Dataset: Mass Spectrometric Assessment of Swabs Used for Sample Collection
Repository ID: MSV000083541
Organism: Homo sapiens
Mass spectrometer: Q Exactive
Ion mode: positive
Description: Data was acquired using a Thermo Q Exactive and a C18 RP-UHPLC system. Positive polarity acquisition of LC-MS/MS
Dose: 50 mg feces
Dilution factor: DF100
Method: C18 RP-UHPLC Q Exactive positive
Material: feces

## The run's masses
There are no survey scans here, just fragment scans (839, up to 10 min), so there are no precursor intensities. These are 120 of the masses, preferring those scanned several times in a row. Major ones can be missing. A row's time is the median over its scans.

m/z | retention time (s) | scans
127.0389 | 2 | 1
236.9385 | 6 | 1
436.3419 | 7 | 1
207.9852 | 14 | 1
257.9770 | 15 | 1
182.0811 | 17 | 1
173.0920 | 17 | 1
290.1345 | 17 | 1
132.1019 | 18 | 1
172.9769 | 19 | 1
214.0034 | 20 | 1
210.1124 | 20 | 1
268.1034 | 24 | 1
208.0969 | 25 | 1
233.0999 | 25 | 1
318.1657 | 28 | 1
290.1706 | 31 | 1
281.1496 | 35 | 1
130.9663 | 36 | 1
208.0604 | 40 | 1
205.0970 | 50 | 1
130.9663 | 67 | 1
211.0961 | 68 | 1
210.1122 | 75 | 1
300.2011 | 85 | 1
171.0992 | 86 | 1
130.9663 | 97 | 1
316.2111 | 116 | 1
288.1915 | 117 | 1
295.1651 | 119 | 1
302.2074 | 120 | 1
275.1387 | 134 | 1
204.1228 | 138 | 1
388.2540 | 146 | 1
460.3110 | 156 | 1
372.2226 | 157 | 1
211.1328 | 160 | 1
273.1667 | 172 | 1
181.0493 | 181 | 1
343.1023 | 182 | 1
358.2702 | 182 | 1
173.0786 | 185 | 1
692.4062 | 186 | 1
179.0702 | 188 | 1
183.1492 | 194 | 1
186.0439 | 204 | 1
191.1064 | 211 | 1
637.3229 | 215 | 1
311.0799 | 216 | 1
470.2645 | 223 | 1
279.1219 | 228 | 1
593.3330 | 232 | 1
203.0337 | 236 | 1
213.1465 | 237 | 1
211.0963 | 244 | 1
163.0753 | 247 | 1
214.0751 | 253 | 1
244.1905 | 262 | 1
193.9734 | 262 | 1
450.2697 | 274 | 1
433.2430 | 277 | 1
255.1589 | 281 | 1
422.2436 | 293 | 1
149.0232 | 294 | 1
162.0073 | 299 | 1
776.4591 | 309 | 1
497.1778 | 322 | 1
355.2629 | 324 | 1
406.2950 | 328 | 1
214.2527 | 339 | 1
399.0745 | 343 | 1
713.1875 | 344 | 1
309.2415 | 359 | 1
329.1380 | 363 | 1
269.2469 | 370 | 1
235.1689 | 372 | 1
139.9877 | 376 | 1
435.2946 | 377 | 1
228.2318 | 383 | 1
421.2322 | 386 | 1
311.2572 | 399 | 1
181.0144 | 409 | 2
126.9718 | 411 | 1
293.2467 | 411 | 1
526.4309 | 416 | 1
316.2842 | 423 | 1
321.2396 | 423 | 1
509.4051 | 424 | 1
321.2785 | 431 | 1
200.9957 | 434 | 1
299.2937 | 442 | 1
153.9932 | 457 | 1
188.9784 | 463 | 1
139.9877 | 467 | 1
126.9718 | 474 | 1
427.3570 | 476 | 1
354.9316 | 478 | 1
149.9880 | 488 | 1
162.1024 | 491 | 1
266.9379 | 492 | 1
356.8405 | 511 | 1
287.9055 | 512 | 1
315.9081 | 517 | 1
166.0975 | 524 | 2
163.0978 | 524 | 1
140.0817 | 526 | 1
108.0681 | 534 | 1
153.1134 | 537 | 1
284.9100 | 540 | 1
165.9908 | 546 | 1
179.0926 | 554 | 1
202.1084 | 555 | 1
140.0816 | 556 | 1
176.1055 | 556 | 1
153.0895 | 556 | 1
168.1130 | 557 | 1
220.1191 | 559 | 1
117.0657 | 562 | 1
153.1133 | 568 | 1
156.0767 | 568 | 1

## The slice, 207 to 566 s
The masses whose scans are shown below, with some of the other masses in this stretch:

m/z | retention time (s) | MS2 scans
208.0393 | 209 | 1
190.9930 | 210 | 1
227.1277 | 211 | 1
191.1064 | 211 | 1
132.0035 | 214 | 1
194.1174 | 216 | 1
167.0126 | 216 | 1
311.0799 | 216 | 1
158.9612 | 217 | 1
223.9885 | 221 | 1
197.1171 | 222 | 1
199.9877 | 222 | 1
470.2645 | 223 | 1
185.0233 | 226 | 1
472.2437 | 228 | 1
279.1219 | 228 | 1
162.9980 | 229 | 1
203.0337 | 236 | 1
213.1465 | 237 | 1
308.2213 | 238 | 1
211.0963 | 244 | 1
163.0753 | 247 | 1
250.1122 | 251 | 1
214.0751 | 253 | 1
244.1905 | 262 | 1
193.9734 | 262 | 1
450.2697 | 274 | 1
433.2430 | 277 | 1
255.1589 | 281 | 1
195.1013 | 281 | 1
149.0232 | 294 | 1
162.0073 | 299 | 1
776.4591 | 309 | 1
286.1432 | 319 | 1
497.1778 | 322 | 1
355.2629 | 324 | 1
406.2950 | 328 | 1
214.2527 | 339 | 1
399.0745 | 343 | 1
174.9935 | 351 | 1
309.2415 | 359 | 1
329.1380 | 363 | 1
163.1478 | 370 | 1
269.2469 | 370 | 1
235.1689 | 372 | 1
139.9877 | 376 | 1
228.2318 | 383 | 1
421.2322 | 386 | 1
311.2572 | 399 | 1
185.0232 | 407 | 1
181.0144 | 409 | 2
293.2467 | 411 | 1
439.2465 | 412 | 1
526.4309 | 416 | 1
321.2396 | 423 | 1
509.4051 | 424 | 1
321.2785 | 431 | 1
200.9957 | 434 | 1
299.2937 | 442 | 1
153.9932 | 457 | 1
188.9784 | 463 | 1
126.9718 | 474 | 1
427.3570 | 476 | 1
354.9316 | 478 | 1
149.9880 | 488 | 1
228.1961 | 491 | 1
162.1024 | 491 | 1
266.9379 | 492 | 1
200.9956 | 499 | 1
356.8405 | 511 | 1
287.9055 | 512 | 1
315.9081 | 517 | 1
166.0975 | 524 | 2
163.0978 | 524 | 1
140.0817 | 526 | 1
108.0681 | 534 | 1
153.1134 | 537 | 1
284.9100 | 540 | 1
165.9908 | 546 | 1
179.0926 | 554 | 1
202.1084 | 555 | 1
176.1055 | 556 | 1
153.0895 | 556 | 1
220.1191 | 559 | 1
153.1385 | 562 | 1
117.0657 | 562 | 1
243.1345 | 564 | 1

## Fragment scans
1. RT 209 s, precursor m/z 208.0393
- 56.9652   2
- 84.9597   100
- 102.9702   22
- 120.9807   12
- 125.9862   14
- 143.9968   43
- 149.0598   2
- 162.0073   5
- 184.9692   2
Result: Reads as calcium adduct ion (CaC7H10N3O2+).

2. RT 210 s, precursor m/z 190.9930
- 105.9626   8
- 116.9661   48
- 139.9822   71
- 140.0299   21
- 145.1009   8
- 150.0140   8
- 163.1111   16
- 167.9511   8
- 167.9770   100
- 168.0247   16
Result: Reads as inorganic or metal-containing ion.

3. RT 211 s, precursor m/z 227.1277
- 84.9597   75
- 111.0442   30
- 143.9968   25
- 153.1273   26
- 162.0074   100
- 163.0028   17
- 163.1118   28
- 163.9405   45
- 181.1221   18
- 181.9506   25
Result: Ion formula probably C12H19O4+. Much of the strong signal is not assigned to this ion.

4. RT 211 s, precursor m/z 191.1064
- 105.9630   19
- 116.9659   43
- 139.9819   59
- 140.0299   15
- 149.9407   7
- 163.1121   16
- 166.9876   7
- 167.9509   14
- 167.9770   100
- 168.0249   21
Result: Ion formula probably C12H15O2+. Much of the strong signal is not assigned to this ion.

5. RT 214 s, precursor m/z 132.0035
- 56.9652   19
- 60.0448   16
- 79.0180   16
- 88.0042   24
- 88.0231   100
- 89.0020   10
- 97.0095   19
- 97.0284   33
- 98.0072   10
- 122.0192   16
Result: No confident formula. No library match.

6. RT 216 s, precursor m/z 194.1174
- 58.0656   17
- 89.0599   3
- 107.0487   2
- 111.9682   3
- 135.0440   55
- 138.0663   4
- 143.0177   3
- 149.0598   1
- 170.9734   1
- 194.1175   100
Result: [M]+ of C11H16NO2; a weak lead is (4-carboxyphenyl)methyl-trimethylazanium, C[N+](C)(C)Cc1ccc(C(=O)O)cc1 or something close to it.
Fragment ions: 194.1175 C11H16NO2+ (precursor) | 135.0440 C8H7O2+ loss of C3H9N | 58.0656 C3H8N+
Chance of each structure for C11H16NO2 [M]+: (4-carboxyphenyl)methyl-trimethylazanium, C[N+](C)(C)Cc1ccc(C(=O)O)cc1 (0.48) | (3-carboxyphenyl)methyl-trimethylazanium, C[N+](C)(C)Cc1cccc(C(=O)O)c1 (0.06) | none of these (0.46)

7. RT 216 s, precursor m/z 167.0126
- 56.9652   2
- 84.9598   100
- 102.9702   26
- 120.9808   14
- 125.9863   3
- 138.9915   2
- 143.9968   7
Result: Reads as inorganic or metal-containing ion.

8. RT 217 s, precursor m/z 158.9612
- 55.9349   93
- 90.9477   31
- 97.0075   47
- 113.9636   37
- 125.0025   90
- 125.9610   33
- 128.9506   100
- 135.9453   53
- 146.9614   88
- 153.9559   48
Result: Reads as inorganic or metal-containing ion.

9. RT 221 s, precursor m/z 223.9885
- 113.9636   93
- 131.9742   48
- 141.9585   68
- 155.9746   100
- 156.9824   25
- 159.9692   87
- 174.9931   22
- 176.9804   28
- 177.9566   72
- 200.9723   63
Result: Reads as inorganic or metal-containing ion.

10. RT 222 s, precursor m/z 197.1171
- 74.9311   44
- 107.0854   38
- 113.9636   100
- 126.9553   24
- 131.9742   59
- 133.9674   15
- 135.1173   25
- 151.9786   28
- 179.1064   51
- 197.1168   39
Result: The ion is C11H17O3+. Much of the strong signal is not assigned to this ion.

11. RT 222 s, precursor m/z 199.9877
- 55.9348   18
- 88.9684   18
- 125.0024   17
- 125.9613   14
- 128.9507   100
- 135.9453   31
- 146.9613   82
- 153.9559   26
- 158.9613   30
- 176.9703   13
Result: Reads as inorganic or metal-containing ion.

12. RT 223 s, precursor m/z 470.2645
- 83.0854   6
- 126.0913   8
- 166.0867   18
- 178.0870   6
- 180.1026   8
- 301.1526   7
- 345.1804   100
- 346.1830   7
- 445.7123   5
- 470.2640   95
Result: Ion formula probably C26H36N3O5+. Possibly formed in the source.
Fragment ions: 470.2640 C26H36N3O5+ (precursor) | 345.1804 C19H25N2O4+ | 180.1026 C10H14NO2+ | 178.0870 C10H12NO2+ | 166.0867 C9H12NO2+ | 126.0913 C7H12NO+ | 83.0854 C6H11+

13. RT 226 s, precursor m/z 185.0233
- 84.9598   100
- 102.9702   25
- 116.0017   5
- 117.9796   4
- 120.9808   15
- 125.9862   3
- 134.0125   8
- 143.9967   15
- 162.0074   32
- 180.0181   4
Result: Reads as calcium adduct ion (CaC5H9N2O3+).

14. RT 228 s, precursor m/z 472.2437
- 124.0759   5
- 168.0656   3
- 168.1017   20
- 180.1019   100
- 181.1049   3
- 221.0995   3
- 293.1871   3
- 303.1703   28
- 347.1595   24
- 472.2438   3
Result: Candidate ion formulas, none certain: C25H34N3O6+ 0.51. The first would be C25H33N3O6 as [M+H]+. Under C25H34N3O6+: fragment formulas: 347.1595 C18H23N2O5+, 303.1703 C17H23N2O3+, 180.1019 C10H14NO2+, 168.1017 C9H14NO2+, 124.0759 C7H10NO+. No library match.

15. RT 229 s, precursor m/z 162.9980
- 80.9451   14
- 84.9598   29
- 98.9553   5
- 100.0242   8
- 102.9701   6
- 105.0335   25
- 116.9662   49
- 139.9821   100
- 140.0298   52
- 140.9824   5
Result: Reads as inorganic or metal-containing ion.

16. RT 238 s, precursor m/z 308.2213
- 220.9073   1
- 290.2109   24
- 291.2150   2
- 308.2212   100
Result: C18H30NO3+; most likely C18H29NO3 as [M+H]+. No structure assigned.
Fragment ions: 308.2212 C18H30NO3+ (precursor) | 290.2109 C18H28NO2+ loss of H2O
Chance of each structure for C18H29NO3 [M+H]+: O=C(O)CC1(CN2CC3(CCCCC3)CC2=O)CCCCC1 (0.21) | none of these (0.79)

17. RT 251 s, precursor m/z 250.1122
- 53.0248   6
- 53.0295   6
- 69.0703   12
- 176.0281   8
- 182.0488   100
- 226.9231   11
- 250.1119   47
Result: C11H16N5S+; most likely C11H15N5S as [M+H]+. No structure assigned. A better scan would help confirm this.
Fragment ions: 250.1119 C11H16N5S+ (precursor) | 182.0488 C6H8N5S+ loss of C5H8 | 176.0281 C8H6N3S+ loss of C3H10N2 | 69.0703 C5H9+
Chance of each structure for C11H15N5S [M+H]+: N-(3-methylbut-2-enyl)-2-methylsulfanyl-7H-purin-6-amine, CSc1nc(NCC=C(C)C)c2[nH]cnc2n1 (0.49) | none of these (0.51)

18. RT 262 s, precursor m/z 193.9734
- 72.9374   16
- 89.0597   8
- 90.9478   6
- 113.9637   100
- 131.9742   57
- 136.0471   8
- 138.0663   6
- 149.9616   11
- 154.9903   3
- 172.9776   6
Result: Reads as inorganic or metal-containing ion.

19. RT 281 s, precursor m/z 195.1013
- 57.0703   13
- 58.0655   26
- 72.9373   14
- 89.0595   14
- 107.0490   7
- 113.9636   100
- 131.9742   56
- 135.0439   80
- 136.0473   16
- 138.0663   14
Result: Ion formula probably C11H15O3+.

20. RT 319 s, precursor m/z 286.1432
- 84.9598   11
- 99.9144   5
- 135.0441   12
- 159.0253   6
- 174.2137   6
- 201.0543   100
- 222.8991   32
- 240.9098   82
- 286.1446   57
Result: The ion is C17H20NO3+. A better scan would help confirm this.

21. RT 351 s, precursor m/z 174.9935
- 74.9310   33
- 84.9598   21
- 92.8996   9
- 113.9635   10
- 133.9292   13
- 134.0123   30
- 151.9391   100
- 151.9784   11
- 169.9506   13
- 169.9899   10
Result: Reads as inorganic or metal-containing ion.

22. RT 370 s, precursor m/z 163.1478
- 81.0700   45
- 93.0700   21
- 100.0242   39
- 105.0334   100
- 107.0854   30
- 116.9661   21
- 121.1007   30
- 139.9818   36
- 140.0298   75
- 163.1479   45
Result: The ion is C12H19+. A better scan would help confirm this.

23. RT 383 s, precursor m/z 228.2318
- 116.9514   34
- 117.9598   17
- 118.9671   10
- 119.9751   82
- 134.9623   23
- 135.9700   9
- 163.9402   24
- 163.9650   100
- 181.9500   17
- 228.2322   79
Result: Reads as inorganic or metal-containing ion.

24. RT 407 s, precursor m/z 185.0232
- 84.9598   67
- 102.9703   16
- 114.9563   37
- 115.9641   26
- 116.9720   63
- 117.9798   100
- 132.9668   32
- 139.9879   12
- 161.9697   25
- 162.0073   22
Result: Reads as inorganic or metal-containing ion.

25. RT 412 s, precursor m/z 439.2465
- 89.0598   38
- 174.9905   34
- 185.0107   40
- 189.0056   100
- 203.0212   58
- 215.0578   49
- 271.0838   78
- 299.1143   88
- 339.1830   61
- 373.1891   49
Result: Low-mass fragments fit 89.0598 C4H9O2+. No confident formula. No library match.

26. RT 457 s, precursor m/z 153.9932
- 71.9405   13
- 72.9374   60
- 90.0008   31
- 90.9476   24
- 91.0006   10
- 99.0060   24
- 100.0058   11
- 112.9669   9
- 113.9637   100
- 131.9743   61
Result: Reads as iron adduct ion (FeC3H6N4+).

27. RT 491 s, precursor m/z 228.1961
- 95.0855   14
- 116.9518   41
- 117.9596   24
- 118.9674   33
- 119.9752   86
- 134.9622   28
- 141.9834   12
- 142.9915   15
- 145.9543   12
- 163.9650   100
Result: Ion formula probably C13H26NO2+. Much of the strong signal is not assigned to this ion.

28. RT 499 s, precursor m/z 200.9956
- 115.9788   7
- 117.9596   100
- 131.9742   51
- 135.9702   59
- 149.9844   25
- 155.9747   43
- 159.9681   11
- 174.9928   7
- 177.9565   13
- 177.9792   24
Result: Reads as inorganic or metal-containing ion.

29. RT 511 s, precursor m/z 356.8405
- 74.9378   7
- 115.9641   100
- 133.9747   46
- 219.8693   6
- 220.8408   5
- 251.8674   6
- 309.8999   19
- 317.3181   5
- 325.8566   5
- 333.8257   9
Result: Reads as inorganic or metal-containing ion.

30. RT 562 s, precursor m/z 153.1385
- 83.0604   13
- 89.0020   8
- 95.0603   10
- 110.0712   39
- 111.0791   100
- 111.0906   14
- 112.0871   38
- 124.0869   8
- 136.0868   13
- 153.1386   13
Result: Ion formula probably C9H17N2+. This ion alone may not settle the call. Much of the strong signal is not assigned to this ion.

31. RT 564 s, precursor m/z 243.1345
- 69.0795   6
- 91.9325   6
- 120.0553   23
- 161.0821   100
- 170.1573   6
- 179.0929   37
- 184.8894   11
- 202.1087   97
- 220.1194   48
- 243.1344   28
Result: Ion formula probably C12H15N6+. This ion alone may not settle the call.
Fragment ions: 243.1344 C12H15N6+ (precursor) | 202.1087 C10H12N5+ loss of C2H3N | 161.0821 C8H9N4+ loss of C4H6N2 | 120.0553 C6H6N3+

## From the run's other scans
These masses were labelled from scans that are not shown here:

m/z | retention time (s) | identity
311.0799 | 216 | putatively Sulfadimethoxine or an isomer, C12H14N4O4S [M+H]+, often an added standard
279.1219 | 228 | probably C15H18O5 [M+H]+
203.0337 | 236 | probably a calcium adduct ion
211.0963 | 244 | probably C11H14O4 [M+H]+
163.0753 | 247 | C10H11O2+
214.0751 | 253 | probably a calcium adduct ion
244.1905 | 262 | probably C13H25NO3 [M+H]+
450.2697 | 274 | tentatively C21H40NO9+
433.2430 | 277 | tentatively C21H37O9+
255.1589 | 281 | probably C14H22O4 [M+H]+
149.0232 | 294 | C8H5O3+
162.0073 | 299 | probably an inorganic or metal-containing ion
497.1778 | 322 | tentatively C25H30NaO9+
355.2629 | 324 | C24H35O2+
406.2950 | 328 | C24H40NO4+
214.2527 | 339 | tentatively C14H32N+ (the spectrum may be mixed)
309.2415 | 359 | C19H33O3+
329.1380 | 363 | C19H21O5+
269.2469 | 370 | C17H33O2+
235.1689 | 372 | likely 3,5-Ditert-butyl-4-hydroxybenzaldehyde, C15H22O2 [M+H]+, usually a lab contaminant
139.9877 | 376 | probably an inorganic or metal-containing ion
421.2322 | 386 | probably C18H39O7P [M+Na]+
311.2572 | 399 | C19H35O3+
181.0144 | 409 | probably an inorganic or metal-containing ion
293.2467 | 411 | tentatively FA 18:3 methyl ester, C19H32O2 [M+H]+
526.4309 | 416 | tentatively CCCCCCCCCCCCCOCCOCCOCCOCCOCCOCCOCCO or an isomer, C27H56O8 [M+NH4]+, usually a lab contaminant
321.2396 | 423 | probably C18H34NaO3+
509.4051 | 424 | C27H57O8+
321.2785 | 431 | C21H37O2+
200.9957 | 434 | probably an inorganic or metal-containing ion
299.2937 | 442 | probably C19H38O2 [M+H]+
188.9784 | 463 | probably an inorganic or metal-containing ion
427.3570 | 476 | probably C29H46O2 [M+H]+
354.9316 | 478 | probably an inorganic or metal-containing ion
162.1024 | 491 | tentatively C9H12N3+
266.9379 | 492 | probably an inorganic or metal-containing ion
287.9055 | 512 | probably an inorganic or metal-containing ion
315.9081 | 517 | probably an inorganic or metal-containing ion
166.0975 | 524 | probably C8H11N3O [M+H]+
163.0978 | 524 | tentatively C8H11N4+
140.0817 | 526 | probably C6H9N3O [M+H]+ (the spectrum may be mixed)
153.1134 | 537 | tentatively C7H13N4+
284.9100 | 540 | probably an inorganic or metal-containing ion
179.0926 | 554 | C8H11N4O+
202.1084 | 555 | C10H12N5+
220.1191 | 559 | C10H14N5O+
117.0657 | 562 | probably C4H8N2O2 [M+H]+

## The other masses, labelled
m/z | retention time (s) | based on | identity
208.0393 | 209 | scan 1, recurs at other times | probably a calcium adduct ion (perhaps background, or a peak's tail)
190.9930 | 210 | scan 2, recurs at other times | probably an inorganic or metal-containing ion (perhaps background, or a peak's tail)
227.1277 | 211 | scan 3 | tentatively C12H19O4+ (the spectrum may be mixed)
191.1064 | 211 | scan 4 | tentatively C12H15O2+ (the spectrum may be mixed)
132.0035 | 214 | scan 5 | not assigned
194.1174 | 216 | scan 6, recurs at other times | tentatively (4-carboxyphenyl)methyl-trimethylazanium or an isomer, C11H16NO2 [M]+, usually a lab contaminant (perhaps background, or a peak's tail)
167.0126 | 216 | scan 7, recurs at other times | probably an inorganic or metal-containing ion (perhaps background, or a peak's tail)
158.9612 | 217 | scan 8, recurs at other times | probably an inorganic or metal-containing ion (perhaps background, or a peak's tail)
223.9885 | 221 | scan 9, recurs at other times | probably an inorganic or metal-containing ion (perhaps background, or a peak's tail)
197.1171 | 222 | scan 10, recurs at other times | probably C11H17O3+ (the spectrum may be mixed) (perhaps background, or a peak's tail)
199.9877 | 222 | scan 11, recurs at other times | probably an inorganic or metal-containing ion (perhaps background, or a peak's tail)
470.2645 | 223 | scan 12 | tentatively C26H36N3O5+
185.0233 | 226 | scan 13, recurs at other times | probably a calcium adduct ion (perhaps background, or a peak's tail)
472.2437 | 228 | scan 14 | not assigned
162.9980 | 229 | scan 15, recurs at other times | probably an inorganic or metal-containing ion (perhaps background, or a peak's tail)
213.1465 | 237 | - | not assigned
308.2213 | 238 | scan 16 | probably C18H29NO3 [M+H]+
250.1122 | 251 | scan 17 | probably C11H15N5S [M+H]+
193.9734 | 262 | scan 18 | probably an inorganic or metal-containing ion
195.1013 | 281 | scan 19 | tentatively C11H15O3+
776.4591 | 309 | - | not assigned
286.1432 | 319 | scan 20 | probably C17H20NO3+
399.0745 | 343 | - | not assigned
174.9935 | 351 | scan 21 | probably an inorganic or metal-containing ion
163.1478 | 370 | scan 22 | probably C12H19+
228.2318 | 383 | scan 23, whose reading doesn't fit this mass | not assigned
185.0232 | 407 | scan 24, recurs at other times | probably an inorganic or metal-containing ion (perhaps background, or a peak's tail)
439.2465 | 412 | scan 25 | not assigned
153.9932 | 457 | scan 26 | probably an iron adduct ion
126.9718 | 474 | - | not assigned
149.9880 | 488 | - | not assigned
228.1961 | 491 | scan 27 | tentatively C13H26NO2+ (the spectrum may be mixed)
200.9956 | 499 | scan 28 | probably an inorganic or metal-containing ion
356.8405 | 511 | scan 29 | probably an inorganic or metal-containing ion
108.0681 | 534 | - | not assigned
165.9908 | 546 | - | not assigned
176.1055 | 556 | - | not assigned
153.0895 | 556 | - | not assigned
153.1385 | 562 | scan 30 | tentatively C9H17N2+ (the spectrum may be mixed)
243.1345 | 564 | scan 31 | tentatively C12H15N6+